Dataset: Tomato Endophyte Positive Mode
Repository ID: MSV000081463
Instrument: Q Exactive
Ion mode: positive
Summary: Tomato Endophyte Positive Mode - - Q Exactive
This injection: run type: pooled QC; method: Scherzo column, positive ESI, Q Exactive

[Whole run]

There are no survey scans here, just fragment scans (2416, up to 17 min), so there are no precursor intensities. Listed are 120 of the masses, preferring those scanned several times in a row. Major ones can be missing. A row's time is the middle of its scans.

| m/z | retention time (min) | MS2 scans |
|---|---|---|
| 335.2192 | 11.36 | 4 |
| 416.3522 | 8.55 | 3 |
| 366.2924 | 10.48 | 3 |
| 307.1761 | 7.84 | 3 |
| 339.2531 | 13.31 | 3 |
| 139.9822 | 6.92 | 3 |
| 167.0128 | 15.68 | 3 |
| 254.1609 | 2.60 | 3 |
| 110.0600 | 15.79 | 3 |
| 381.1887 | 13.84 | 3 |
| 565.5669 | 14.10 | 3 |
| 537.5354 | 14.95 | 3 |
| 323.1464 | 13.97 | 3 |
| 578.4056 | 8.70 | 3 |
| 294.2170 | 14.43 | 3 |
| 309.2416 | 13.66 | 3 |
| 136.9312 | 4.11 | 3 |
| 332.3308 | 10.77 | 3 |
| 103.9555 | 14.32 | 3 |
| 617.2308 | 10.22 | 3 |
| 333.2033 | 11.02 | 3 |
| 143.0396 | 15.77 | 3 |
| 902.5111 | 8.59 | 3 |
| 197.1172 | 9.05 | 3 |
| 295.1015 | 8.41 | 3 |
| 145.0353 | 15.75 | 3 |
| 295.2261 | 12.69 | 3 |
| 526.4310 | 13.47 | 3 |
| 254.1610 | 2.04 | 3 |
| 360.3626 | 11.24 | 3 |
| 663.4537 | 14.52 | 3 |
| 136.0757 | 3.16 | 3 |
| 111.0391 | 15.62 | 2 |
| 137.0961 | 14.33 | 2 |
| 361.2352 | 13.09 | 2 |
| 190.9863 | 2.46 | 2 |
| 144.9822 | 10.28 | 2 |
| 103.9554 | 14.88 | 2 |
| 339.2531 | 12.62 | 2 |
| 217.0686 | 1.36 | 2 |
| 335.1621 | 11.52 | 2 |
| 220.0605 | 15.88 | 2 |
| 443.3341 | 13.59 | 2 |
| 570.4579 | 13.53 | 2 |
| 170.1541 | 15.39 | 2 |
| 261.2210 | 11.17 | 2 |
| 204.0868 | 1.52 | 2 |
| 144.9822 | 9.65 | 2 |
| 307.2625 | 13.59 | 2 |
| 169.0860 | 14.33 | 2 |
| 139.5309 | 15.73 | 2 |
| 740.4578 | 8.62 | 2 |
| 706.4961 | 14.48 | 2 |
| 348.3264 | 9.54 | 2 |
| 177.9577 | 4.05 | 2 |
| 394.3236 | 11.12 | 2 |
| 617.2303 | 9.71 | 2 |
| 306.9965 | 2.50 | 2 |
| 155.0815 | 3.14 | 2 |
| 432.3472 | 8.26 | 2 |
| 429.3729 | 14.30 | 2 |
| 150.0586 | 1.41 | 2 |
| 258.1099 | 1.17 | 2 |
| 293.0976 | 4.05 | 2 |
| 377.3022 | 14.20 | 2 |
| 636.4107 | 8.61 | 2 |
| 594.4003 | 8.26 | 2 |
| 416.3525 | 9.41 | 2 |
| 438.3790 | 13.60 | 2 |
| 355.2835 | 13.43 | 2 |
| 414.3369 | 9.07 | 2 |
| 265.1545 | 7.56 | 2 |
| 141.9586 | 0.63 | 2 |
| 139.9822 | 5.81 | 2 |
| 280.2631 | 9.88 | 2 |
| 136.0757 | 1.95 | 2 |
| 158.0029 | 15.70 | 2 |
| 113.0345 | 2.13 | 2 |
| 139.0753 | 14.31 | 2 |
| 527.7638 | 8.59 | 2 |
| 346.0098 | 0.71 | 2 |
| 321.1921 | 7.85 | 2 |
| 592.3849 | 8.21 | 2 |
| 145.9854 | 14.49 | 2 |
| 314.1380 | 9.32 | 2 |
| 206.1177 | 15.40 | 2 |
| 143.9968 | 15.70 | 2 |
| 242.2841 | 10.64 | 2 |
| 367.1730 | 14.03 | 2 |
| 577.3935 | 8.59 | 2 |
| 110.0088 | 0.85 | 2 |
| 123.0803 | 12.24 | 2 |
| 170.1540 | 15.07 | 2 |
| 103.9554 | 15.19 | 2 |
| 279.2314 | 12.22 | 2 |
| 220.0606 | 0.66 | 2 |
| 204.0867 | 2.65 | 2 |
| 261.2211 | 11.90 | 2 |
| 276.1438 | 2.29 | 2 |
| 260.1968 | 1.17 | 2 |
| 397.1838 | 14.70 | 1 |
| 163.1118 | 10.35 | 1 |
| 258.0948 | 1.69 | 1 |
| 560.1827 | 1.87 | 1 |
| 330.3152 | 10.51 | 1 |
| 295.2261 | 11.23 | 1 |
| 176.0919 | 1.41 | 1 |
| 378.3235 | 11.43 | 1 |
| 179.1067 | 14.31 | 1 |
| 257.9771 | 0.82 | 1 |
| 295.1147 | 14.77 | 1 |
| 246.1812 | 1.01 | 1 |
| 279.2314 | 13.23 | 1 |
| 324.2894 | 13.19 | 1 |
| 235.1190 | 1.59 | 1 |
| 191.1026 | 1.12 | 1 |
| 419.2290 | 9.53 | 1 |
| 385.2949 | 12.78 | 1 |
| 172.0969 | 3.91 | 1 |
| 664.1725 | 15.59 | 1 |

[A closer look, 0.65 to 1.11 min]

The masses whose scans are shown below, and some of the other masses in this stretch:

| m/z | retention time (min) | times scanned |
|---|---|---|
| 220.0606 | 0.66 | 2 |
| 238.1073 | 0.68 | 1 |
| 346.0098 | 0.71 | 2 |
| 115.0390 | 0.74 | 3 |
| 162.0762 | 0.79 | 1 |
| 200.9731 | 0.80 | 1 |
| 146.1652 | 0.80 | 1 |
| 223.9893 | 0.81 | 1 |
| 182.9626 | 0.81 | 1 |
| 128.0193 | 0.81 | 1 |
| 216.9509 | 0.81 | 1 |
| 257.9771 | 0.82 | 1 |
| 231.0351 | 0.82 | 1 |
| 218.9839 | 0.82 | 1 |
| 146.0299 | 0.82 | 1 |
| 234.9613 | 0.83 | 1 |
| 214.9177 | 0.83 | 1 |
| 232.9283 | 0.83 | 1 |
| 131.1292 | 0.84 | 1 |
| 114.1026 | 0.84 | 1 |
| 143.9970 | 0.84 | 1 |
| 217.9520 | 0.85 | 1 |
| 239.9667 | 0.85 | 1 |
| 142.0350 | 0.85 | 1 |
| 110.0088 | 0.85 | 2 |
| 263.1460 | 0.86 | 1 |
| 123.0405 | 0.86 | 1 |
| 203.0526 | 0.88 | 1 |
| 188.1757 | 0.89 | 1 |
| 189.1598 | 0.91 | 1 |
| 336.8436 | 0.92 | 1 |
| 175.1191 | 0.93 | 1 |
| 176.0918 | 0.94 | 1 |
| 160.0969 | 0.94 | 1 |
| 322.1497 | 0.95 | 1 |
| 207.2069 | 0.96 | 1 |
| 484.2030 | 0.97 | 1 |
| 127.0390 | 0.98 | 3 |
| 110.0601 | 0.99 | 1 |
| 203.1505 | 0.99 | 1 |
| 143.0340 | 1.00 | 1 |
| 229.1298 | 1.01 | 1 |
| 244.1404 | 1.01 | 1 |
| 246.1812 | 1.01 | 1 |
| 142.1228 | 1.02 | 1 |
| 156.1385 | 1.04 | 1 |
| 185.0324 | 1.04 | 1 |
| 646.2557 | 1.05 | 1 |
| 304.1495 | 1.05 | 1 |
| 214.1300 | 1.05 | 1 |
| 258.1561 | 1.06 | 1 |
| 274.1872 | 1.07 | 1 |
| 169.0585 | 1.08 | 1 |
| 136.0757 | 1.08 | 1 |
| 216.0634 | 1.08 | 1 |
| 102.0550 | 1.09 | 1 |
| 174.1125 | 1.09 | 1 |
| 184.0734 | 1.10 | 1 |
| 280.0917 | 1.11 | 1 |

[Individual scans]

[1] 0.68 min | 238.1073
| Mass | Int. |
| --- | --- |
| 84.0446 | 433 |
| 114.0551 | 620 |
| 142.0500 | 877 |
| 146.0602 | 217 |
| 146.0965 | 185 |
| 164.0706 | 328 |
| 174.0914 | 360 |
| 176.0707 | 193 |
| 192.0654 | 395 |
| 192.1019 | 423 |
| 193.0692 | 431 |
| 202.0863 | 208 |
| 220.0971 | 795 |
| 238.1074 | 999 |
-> Ion formula C12H16NO4+; adduct and structure open. Confidence 0.98.
Peaks: 84.0446 C4H6NO+ | 114.0551 C5H8NO2+ | 142.0500 C6H8NO3+ (loss of C6H8O) | 146.0602 C9H8NO+ (loss of C3H8O3) | 146.0965 C10H12N+ (loss of C2H4O4) | 164.0706 C9H10NO2+ (loss of C3H6O2) | 174.0914 C11H12NO+ (loss of CH2O2 + H2O) | 176.0707 C10H10NO2+ (loss of C2H6O2) | 192.0654 C10H10NO3+ (loss of C2H6O) | 192.1019 C11H14NO2+ (loss of CH2O2) | 202.0863 C12H12NO2+ (loss of 2 H2O) | 220.0971 C12H14NO3+ (loss of H2O) | 238.1074 C12H16NO4+ (precursor)

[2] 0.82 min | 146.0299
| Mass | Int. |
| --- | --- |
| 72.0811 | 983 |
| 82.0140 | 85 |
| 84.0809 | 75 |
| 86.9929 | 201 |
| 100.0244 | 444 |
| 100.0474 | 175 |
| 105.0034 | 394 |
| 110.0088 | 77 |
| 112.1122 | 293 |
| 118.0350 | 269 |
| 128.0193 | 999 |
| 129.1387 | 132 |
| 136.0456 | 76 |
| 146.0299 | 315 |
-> Likely magnesium adduct ion: MgC3H8NO4+. Confidence 0.55.

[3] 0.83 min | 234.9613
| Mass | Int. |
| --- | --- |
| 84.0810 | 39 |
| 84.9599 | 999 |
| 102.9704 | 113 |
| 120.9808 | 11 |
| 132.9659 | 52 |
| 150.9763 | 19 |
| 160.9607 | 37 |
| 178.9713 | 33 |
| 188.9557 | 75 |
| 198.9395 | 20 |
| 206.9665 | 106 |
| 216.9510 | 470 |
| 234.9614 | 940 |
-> Likely inorganic or metal-containing ion. Confidence 0.80.

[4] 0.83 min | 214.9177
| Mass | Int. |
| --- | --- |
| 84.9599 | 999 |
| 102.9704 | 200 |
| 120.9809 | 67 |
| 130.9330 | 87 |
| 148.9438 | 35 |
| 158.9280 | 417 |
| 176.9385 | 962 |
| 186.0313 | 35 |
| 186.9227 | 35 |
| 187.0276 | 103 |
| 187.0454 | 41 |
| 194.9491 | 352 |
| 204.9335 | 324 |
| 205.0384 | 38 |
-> Likely inorganic or metal-containing ion. Confidence 0.80.

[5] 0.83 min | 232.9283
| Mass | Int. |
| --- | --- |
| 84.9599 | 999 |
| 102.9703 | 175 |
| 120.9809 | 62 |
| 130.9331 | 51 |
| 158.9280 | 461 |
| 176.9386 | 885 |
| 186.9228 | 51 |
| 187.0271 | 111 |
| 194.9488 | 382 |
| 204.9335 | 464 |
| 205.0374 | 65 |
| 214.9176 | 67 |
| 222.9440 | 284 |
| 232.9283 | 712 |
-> Likely inorganic or metal-containing ion. Confidence 0.80.

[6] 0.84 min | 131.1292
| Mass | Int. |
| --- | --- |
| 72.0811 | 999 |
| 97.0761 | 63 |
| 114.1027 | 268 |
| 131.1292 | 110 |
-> [M+H]+ of C5H14N4: Agmatine, N=C(N)NCCCCN. Confidence 0.93. Likely class: Organonitrogen compounds.
Structure candidates for C5H14N4 [M+H]+, most likely first: Agmatine, N=C(N)NCCCCN: 0.93 | none of these: 0.07
Peaks: 72.0811 C4H10N+ from *CCCCN | 114.1027 C5H12N3+ (loss of NH3) | 131.1292 C5H15N4+ (precursor)

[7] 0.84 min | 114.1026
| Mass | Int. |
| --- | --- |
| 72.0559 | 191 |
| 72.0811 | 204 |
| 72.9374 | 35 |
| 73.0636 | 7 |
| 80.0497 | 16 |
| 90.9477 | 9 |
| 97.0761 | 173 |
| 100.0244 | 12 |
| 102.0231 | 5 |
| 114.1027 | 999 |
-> Comes out with scan 6, and the two masses fit one molecule, C5H14N4, as [M+H]+ there and [M+H-NH3]+ here. That would make the ion C5H12N3+.
Peaks: 72.0811 C4H10N+ (loss of CH2N2) | 97.0761 C5H9N2+ (loss of NH3) | 114.1027 C5H12N3+ (precursor)

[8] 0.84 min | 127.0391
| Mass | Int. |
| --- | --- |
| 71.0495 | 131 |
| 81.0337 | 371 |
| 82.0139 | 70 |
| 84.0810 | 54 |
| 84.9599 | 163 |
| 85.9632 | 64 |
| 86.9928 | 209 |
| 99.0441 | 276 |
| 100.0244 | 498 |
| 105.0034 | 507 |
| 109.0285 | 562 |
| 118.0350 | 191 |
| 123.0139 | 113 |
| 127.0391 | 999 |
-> Best ion formula, uncertain: C6H7O3+.

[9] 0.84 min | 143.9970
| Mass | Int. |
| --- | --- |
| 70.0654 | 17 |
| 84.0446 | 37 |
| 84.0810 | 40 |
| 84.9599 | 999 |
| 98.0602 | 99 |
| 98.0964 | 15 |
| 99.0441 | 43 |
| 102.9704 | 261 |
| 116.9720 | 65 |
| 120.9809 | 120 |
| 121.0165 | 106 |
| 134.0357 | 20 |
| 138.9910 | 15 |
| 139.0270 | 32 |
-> Likely inorganic or metal-containing ion. Confidence 0.80.

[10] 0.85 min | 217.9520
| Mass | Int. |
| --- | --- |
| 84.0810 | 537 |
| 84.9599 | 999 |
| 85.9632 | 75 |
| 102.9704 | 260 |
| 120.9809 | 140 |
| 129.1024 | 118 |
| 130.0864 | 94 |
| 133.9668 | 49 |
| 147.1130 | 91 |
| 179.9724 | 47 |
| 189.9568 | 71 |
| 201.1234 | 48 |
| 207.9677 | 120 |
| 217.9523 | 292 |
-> Likely inorganic or metal-containing ion. Confidence 0.80.

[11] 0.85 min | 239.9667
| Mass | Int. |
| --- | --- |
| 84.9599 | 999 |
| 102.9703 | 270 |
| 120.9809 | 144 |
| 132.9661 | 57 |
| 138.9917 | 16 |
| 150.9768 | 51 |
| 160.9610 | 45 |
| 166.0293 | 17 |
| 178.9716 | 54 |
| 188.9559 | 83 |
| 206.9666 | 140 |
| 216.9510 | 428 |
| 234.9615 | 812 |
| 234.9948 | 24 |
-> Likely inorganic or metal-containing ion. Confidence 0.80.

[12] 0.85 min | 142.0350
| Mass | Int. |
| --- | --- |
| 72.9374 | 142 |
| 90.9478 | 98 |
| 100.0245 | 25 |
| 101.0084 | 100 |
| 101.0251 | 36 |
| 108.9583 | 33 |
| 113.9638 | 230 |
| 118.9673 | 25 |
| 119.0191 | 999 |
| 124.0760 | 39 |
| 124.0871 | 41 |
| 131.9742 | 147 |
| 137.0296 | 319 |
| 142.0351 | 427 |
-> Likely magnesium adduct ion: MgC4H8NO3+. Confidence 0.65.

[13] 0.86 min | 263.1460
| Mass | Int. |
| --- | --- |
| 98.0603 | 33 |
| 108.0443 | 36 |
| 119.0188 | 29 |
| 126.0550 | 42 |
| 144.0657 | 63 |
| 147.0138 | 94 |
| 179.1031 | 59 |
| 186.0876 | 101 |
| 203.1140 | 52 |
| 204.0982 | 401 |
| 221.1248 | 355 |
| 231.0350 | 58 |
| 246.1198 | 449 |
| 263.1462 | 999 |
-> Tentatively Streptidine, NC(N)=NC1C(O)C(O)C(O)C(N=C(N)N)C1O (C8H18N6O4, [M+H]+). Confidence 0.52. Likely class: Organooxygen compounds.
Structure candidates for C8H18N6O4 [M+H]+, most likely first: Streptidine, NC(N)=NC1C(O)C(O)C(O)C(N=C(N)N)C1O: 0.52 | NN=CNC1C(O)C(O)C(O)C(N=C(N)N)C1O: 0.05 | none of these: 0.43
Peaks: 98.0603 C5H8NO+ | 186.0876 C7H12N3O3+ (loss of CH7N3O) | 203.1140 C7H15N4O3+ (loss of CH4N2O) | 204.0982 C7H14N3O4+ (loss of CH5N3) | 221.1248 C7H17N4O4+ (loss of CH2N2) | 246.1198 C8H16N5O4+ (loss of NH3) | 263.1462 C8H19N6O4+ (precursor)

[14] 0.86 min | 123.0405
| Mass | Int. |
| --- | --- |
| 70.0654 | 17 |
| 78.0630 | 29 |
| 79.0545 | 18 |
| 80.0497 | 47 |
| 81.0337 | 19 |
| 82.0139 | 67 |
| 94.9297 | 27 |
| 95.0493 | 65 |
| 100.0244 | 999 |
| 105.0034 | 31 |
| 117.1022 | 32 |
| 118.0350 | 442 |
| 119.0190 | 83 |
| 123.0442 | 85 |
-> Likely magnesium adduct ion: MgC4H7N2O+. Confidence 0.90.

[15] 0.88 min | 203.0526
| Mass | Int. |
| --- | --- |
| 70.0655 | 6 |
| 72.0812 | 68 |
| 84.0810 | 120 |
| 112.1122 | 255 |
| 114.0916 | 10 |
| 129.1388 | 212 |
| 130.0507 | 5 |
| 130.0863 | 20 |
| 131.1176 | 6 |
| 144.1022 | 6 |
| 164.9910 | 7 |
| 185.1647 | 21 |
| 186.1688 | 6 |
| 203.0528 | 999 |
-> No formula scored well. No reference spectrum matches.

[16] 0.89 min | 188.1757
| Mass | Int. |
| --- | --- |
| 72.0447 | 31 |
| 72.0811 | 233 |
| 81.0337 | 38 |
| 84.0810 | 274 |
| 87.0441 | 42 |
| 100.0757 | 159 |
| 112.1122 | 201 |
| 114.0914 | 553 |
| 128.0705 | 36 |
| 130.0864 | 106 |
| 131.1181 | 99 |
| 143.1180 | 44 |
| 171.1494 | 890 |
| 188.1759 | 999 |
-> Likely N1-Acetylspermidine, CC(=O)NCCCNCCCCN (C9H21N3O, [M+H]+). Confidence 0.85. Likely class: Carboximidic acids and derivatives.
Structure candidates for C9H21N3O [M+H]+, most likely first: N1-Acetylspermidine, CC(=O)NCCCNCCCCN: 0.85 | none of these: 0.15
Peaks: 72.0811 C4H10N+ from *CCCCN | 81.0337 C5H5O+ | 84.0810 C5H10N+ | 100.0757 C5H10NO+ from *CCCNC(C)=O | 112.1122 C7H14N+ (loss of C2H8N2O) | 114.0914 C6H12NO+ (loss of C3H10N2) | 131.1181 C6H15N2O+ from *CNCCCNC(C)=O | 143.1180 C7H15N2O+ (loss of C2H7N) | 171.1494 C9H19N2O+ (loss of NH3) | 188.1759 C9H22N3O+ (precursor)

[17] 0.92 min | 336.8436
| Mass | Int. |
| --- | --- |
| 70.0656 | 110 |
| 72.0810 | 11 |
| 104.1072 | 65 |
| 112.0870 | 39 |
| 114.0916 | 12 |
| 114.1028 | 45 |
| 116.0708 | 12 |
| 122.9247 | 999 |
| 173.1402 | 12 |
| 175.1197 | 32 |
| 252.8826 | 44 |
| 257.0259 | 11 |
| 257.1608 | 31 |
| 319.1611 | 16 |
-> Likely inorganic or metal-containing ion. A better scan would help confirm this. Confidence 0.74.

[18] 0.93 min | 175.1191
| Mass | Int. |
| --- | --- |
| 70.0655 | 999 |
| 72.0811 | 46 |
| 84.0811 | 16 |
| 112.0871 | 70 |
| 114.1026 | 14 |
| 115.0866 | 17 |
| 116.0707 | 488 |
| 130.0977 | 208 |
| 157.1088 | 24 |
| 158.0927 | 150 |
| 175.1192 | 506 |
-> Likely Arginine, NC(N)=NCCCC(N)C(=O)O (C6H14N4O2, [M+H]+). Confidence 0.84. Likely class: Carboxylic acids and derivatives.
Structure candidates for C6H14N4O2 [M+H]+, most likely first: Arginine, NC(N)=NCCCC(N)C(=O)O: 0.84 | none of these: 0.16
Peaks: 70.0655 C4H8N+ | 72.0811 C4H10N+ | 112.0871 C5H10N3+ (loss of CH5NO2) | 116.0707 C5H10NO2+ from *CCCC(N)C(=O)O | 130.0977 C5H12N3O+ (loss of CH3NO) | 158.0927 C6H12N3O2+ (loss of NH3) | 175.1192 C6H15N4O2+ (precursor)

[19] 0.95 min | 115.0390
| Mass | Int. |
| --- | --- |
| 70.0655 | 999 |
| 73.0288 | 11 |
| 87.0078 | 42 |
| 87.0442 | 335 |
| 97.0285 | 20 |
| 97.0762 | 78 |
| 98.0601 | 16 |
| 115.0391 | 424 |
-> Losses from the precursor: CO to 87.0442. Small ions: 87.0442 C4H7O2+. No formula scored well. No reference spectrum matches.

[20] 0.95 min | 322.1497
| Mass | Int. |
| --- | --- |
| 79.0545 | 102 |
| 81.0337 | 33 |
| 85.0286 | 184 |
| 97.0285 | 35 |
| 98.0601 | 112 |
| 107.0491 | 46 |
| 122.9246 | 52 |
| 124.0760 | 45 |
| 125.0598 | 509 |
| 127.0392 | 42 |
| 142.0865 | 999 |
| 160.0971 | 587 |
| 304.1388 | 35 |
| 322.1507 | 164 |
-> Ion formula C13H24NO8+; adduct and structure open. Confidence 0.99.
Peaks: 79.0545 C6H7+ | 85.0286 C4H5O2+ | 98.0601 C5H8NO+ | 107.0491 C7H7O+ | 124.0760 C7H10NO+ | 125.0598 C7H9O2+ | 127.0392 C6H7O3+ | 142.0865 C7H12NO2+ | 160.0971 C7H14NO3+ | 322.1507 C13H24NO8+ (precursor)

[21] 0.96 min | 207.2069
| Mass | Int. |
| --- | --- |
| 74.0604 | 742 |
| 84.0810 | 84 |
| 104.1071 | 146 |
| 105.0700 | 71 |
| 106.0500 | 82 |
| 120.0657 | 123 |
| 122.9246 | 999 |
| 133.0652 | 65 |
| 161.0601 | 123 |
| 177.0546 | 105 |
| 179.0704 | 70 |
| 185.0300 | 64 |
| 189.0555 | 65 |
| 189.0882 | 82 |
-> Best ion formula, uncertain: C10H27N2O2+. A better scan would help confirm this.

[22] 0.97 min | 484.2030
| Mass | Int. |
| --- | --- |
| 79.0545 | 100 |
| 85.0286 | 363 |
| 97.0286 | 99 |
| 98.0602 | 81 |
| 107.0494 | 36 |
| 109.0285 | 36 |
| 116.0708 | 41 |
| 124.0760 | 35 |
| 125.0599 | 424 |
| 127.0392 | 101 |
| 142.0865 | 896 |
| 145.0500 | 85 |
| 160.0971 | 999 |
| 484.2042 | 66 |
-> Ion formula C19H34NO13+; adduct and structure open. Confidence 1.00.
Peaks: 79.0545 C6H7+ | 85.0286 C4H5O2+ | 97.0286 C5H5O2+ | 98.0602 C5H8NO+ | 116.0708 C5H10NO2+ | 125.0599 C7H9O2+ | 127.0392 C6H7O3+ | 142.0865 C7H12NO2+ | 145.0500 C6H9O4+ | 160.0971 C7H14NO3+ | 484.2042 C19H34NO13+ (precursor)

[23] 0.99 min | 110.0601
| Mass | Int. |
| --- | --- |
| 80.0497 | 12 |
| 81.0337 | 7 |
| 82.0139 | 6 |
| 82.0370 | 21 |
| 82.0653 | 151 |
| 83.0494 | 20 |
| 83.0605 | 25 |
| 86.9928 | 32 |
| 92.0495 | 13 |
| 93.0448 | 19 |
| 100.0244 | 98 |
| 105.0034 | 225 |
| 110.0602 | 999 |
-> Ion formula C6H8NO+; adduct and structure open.

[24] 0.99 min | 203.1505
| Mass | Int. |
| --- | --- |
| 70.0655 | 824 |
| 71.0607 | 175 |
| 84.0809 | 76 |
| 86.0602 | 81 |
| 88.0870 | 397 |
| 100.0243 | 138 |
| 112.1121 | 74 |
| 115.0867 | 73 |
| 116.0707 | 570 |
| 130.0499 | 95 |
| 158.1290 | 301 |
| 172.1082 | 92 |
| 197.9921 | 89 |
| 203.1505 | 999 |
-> Tentatively Symmetric dimethylarginine, CN=C(NC)NCCCC(N)C(=O)O (C8H18N4O2, [M+H]+). Confidence 0.51. Likely class: Carboxylic acids and derivatives.
Structure candidates for C8H18N4O2 [M+H]+, most likely first: Symmetric dimethylarginine, CN=C(NC)NCCCC(N)C(=O)O: 0.51 | N,N-dimethylarginine, [H]N=C(NCCCC(N)C(=O)O)N(C)C: 0.12 | none of these: 0.37
Peaks: 70.0655 C4H8N+ | 71.0607 C3H7N2+ | 84.0809 C5H10N+ | 86.0602 C4H8NO+ | 88.0870 C3H10N3+ | 112.1121 C7H14N+ (loss of CH5N3O2) | 115.0867 C5H11N2O+ (loss of C3H8N2O) | 116.0707 C5H10NO2+ (loss of C3H9N3) | 158.1290 C7H16N3O+ (loss of CH3NO) | 172.1082 C7H14N3O2+ (loss of CH5N) | 203.1505 C8H19N4O2+ (precursor)

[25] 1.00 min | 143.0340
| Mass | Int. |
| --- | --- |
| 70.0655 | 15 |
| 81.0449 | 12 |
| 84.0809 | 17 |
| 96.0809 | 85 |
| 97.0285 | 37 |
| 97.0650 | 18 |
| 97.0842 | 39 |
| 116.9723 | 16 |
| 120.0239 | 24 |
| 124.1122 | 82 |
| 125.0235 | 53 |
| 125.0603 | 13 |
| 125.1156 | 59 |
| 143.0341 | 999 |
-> Losses from the precursor: H2O to 125.0235, CH2O2 to 97.0285. No formula scored well. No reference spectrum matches.

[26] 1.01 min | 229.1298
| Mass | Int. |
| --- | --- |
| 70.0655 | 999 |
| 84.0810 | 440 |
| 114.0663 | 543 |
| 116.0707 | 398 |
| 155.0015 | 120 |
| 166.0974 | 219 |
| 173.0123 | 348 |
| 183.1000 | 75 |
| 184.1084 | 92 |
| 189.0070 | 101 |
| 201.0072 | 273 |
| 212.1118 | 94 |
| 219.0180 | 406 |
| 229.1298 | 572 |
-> Likely formula C9H16N4O3 ([M+H]+, ion C9H17N4O3+). Confidence 0.87. Likely class: Carboxylic acids and derivatives.
Structure candidates for C9H16N4O3 [M+H]+, most likely first: CC1NC(=NCCCC(N)C(=O)O)N=C1O: 0.22 | none of these: 0.78
Peaks: 70.0655 C4H8N+ | 84.0810 C5H10N+ | 114.0663 C4H8N3O+ | 116.0707 C5H10NO2+ | 166.0974 C8H12N3O+ (loss of CH5NO2) | 184.1084 C8H14N3O2+ (loss of CH3NO) | 229.1298 C9H17N4O3+ (precursor)

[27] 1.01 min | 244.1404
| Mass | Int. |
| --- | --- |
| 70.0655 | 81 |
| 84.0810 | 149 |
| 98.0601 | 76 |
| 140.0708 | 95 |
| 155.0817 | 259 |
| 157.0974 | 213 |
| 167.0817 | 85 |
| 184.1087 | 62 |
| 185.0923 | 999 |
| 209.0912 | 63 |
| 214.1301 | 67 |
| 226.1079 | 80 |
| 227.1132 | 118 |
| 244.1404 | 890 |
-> Likely formula C9H17N5O3 ([M+H]+, ion C9H18N5O3+). Confidence 0.96. Likely class: Carboxylic acids and derivatives.
Peaks: 70.0655 C4H8N+ | 84.0810 C5H10N+ | 98.0601 C5H8NO+ | 140.0708 C7H10NO2+ | 155.0817 C7H11N2O2+ (loss of C2H7N3O) | 157.0974 C7H13N2O2+ (loss of C2H5N3O) | 167.0817 C8H11N2O2+ (loss of CH7N3O) | 184.1087 C8H14N3O2+ (loss of CH4N2O) | 185.0923 C8H13N2O3+ (loss of CH5N3) | 214.1301 C8H16N5O2+ (loss of CH2O) | 227.1132 C9H15N4O3+ (loss of NH3) | 244.1404 C9H18N5O3+ (precursor)

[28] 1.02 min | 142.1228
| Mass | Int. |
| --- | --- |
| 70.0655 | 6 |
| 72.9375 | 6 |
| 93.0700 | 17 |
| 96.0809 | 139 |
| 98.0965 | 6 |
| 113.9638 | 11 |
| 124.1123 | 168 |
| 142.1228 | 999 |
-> Tropine, C8H15NO, [M+H]+, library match (level 2). SMILES C1CC2CC(O)CC1N2C. Class: Alkaloids and derivatives > Tropane alkaloids.
Peaks: 70.0655 C4H8N+ pyrrolinium (proline/pyrrolidine immonium) | 93.0700 C7H9+ | 96.0809 C6H10N+ (loss of C2H6O) | 98.0965 C6H12N+ (loss of C2H4O) | 124.1123 C8H14N+ (loss of H2O) | 142.1228 C8H16NO+ (precursor)

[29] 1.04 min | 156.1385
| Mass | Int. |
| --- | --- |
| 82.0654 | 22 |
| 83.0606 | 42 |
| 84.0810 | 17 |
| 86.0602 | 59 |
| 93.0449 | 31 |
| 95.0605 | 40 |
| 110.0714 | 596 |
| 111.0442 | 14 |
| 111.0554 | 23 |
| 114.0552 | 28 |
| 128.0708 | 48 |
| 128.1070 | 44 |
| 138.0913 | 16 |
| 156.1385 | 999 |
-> Small ions: 86.0602 C4H8NO+, 83.0606 C4H7N2+. No formula scored well. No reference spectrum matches.

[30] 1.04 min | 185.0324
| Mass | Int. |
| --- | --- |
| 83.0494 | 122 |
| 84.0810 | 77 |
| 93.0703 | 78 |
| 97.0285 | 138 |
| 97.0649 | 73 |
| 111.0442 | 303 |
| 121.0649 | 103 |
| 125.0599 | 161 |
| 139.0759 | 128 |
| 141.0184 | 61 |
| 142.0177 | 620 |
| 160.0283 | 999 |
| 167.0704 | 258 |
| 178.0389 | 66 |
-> Small ions: 111.0442 C6H7O2+. No formula scored well. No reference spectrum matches.

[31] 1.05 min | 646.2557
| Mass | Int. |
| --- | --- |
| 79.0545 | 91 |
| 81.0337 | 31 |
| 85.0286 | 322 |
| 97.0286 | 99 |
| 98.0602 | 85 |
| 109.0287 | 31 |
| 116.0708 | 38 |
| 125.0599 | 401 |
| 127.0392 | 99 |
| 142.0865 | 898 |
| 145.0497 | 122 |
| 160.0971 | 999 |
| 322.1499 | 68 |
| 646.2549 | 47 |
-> Ion formula C25H44NO18+; adduct and structure open. Confidence 0.94. Likely class: Organooxygen compounds.
Peaks: 79.0545 C6H7+ | 85.0286 C4H5O2+ | 97.0286 C5H5O2+ | 98.0602 C5H8NO+ | 125.0599 C7H9O2+ | 127.0392 C6H7O3+ | 142.0865 C7H12NO2+ | 145.0497 C6H9O4+ | 160.0971 C7H14NO3+ | 322.1499 C13H24NO8+ | 646.2549 C25H44NO18+ (precursor)

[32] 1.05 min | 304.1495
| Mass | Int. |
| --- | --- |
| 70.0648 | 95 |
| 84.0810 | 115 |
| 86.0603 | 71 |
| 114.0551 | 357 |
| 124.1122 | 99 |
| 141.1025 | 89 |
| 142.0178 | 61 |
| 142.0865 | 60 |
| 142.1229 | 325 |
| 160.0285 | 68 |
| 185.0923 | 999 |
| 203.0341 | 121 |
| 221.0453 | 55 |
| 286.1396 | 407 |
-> Likely Nicotianamine, NC(CCNC(CCN1CCC1C(=O)O)C(=O)O)C(=O)O (C12H21N3O6, [M+H]+). Confidence 0.73. Likely class: Carboxylic acids and derivatives.
Structure candidates for C12H21N3O6 [M+H]+, most likely first: Nicotianamine, NC(CCNC(CCN1CCC1C(=O)O)C(=O)O)C(=O)O: 0.73 | none of these: 0.27
Peaks: 70.0648 C4H8N+ | 84.0810 C5H10N+ | 86.0603 C4H8NO+ | 114.0551 C5H8NO2+ from *CN1CCC1C(=O)O | 124.1122 C8H14N+ | 141.1025 C7H13N2O+ | 142.0865 C7H12NO2+ | 142.1229 C8H16NO+ | 185.0923 C8H13N2O3+ | 286.1396 C12H20N3O5+ (loss of H2O)

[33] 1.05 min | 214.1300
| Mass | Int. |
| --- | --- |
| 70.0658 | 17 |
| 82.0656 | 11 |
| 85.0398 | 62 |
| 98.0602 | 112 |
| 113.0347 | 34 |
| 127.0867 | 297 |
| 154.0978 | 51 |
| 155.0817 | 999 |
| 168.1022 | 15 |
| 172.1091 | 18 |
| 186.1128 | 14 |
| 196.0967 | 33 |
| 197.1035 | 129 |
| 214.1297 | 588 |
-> Ion formula C8H16N5O2+; adduct and structure open. Confidence 1.00. Likely class: Carboxylic acids and derivatives.
Peaks: 85.0398 C3H5N2O+ | 98.0602 C5H8NO+ | 127.0867 C6H11N2O+ (loss of C2H5N3O) | 154.0978 C7H12N3O+ (loss of CH4N2O) | 155.0817 C7H11N2O2+ (loss of CH5N3) | 197.1035 C8H13N4O2+ (loss of NH3) | 214.1297 C8H16N5O2+ (precursor)

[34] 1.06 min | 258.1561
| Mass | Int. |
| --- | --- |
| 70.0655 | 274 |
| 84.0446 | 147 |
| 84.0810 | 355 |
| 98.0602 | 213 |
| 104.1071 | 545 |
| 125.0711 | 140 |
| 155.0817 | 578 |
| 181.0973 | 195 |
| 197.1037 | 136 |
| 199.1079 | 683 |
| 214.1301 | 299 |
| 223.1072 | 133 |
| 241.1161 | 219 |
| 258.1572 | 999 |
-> Likely formula C10H19N5O3 ([M+H]+, ion C10H20N5O3+). Confidence 0.83.
Structure candidates for C10H19N5O3 [M+H]+, most likely first: CC(O)C1NC(=O)C(CCCNC(=N)N)NC1=O (in silico): 0.16 | none of these: 0.84
Peaks: 70.0655 C4H8N+ | 84.0446 C4H6NO+ | 84.0810 C5H10N+ | 98.0602 C5H8NO+ | 104.1071 C5H14NO+ | 125.0711 C6H9N2O+ | 155.0817 C7H11N2O2+ | 181.0973 C9H13N2O2+ (loss of CH7N3O) | 197.1037 C8H13N4O2+ (loss of C2H7NO) | 199.1079 C9H15N2O3+ (loss of CH5N3) | 214.1301 C8H16N5O2+ (loss of C2H4O) | 258.1572 C10H20N5O3+ (precursor)

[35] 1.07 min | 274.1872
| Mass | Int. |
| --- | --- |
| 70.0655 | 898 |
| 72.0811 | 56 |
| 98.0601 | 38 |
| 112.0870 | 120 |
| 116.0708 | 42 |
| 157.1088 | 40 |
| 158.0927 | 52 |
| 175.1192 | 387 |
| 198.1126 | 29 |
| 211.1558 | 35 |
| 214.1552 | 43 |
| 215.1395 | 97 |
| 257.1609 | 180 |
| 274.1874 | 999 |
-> Likely formula C11H23N5O3 ([M+H]+, ion C11H24N5O3+). Confidence 0.99. Likely class: Carboxylic acids and derivatives.
Structure candidates for C11H23N5O3 [M+H]+, most likely first: Arg-Val, CC(C)C(NC(=O)C(N)CCCNC(=N)N)C(=O)O: 0.20 | none of these: 0.80
Peaks: 70.0655 C4H8N+ | 72.0811 C4H10N+ | 98.0601 C5H8NO+ | 112.0870 C5H10N3+ | 116.0708 C5H10NO2+ | 157.1088 C6H13N4O+ | 158.0927 C6H12N3O2+ | 175.1192 C6H15N4O2+ (loss of C5H9NO) | 214.1552 C10H20N3O2+ (loss of CH4N2O) | 215.1395 C10H19N2O3+ (loss of CH5N3) | 257.1609 C11H21N4O3+ (loss of NH3) | 274.1874 C11H24N5O3+ (precursor)

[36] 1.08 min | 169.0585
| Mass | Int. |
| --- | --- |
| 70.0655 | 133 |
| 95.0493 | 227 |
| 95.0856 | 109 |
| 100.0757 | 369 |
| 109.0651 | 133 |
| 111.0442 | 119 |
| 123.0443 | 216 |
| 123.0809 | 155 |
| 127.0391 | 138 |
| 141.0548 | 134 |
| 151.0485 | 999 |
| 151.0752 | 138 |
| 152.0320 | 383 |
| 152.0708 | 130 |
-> Tentatively Glutamine, NC(=O)CCC(N)C(=O)O (C5H10N2O3, [M+Na]+). Confidence 0.58. Likely class: Carboxylic acids and derivatives.
Structure candidates for C5H10N2O3 [M+Na]+, most likely first: Glutamine, NC(=O)CCC(N)C(=O)O: 0.58 | N(4)-methyl-asparagine, CNC(=O)CC(N)C(=O)O: 0.03 | none of these: 0.39
Peaks: 70.0655 C4H8N+ (loss of CH2NNaO3) | 100.0757 C5H10NO+ (loss of NNaO2) | 151.0485 C5H8N2NaO2+ (loss of H2O) | 152.0320 C5H7NNaO3+ (loss of NH3)

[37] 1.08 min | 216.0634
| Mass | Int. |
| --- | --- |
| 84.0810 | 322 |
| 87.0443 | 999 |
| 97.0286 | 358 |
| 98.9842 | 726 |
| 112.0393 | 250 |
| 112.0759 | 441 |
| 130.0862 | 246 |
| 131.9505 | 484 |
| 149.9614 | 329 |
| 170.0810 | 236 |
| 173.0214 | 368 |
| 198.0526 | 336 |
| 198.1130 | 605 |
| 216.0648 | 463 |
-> Likely glycerol-3-phosphoethanolamine, NCCOP(=O)(O)OCC(O)CO (C5H14NO6P, [M+H]+). A better scan would help confirm this. Confidence 0.85.
Structure candidates for C5H14NO6P [M+H]+, most likely first: glycerol-3-phosphoethanolamine, NCCOP(=O)(O)OCC(O)CO: 0.85 | none of these: 0.15
Peaks: 84.0810 C5H10N+ | 87.0443 C4H7O2+ | 97.0286 C5H5O2+ | 98.9842 H4O4P+ | 112.0393 C5H6NO2+ | 173.0214 C3H10O6P+ (loss of C2H5N) | 198.0526 C5H13NO5P+ (loss of H2O) | 216.0648 C5H15NO6P+ (precursor)

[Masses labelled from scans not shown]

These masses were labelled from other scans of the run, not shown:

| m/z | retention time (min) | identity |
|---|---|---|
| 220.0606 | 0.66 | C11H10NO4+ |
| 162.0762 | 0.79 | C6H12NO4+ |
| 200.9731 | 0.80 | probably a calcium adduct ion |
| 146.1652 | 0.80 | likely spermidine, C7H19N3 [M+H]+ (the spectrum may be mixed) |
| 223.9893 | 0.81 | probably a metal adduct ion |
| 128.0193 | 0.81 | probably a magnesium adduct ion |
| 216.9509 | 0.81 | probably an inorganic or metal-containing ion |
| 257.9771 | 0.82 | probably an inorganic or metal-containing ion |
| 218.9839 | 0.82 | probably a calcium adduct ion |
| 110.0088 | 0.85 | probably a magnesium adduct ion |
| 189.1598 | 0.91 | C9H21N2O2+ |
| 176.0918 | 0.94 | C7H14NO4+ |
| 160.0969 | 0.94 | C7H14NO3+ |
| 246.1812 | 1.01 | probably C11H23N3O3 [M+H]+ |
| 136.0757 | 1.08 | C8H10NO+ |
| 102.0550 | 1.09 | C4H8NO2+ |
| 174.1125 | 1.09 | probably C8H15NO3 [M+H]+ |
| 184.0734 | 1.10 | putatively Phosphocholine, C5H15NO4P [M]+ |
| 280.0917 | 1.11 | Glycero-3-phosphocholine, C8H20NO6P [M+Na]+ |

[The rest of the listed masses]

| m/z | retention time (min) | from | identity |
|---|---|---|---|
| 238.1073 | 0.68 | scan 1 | C12H16NO4+ |
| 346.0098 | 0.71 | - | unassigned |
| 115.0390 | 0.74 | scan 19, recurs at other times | unassigned (perhaps background, or a peak's tail) |
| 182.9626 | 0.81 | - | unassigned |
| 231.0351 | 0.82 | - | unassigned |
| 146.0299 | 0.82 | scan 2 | probably a magnesium adduct ion |
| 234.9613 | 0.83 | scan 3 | probably an inorganic or metal-containing ion |
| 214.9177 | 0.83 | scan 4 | probably an inorganic or metal-containing ion |
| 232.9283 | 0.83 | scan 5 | probably an inorganic or metal-containing ion |
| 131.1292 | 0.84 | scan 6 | Agmatine, C5H14N4 [M+H]+ |
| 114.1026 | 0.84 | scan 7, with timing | probably [M+H-NH3]+ of the molecule that gives 131.1292 (Agmatine) |
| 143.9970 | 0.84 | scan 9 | probably an inorganic or metal-containing ion |
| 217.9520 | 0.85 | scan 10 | probably an inorganic or metal-containing ion |
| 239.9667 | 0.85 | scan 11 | probably an inorganic or metal-containing ion |
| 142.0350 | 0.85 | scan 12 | probably a magnesium adduct ion |
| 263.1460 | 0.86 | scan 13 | tentatively Streptidine, C8H18N6O4 [M+H]+ |
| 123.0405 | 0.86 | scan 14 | probably a magnesium adduct ion |
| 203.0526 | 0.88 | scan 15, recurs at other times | unassigned (perhaps background, or a peak's tail) |
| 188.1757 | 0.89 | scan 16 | likely N1-Acetylspermidine, C9H21N3O [M+H]+ |
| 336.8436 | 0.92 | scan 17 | probably an inorganic or metal-containing ion |
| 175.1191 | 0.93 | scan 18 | likely Arginine, C6H14N4O2 [M+H]+ |
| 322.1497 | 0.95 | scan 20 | C13H24NO8+ |
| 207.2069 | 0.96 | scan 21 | tentatively C10H27N2O2+ |
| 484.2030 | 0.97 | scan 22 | C19H34NO13+ |
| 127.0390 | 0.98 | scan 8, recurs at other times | tentatively C6H7O3+ (perhaps background, or a peak's tail) |
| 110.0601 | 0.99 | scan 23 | probably C6H8NO+ |
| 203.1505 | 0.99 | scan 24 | tentatively Symmetric dimethylarginine, C8H18N4O2 [M+H]+ |
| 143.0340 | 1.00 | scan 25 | unassigned |
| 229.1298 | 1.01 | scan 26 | probably C9H16N4O3 [M+H]+ |
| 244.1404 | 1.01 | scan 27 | probably C9H17N5O3 [M+H]+ |
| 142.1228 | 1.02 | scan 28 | putatively Tropine, C8H15NO [M+H]+ |
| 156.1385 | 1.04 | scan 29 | unassigned |
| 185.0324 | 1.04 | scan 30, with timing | probably [M+K]+ of the molecule that gives 169.0585 (tentatively Glutamine) |
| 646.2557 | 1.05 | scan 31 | C25H44NO18+ |
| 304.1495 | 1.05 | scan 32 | likely Nicotianamine, C12H21N3O6 [M+H]+ |
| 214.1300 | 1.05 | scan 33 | C8H16N5O2+ |
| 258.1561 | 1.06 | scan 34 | probably C10H19N5O3 [M+H]+ |
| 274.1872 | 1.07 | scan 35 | probably C11H23N5O3 [M+H]+ |
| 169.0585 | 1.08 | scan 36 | tentatively Glutamine, C5H10N2O3 [M+Na]+ |
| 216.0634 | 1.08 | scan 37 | likely glycerol-3-phosphoethanolamine, C5H14NO6P [M+H]+ |

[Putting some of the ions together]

- At 0.84 min, 2 masses probably come from one molecule, Agmatine (C5H14N4): 131.1292 [M+H]+ and 114.1026 [M+H-NH3]+.
- At 1.08 min, 2 masses probably come from one molecule, tentatively Glutamine (C5H10N2O3): 169.0585 [M+Na]+ and 185.0324 [M+K]+.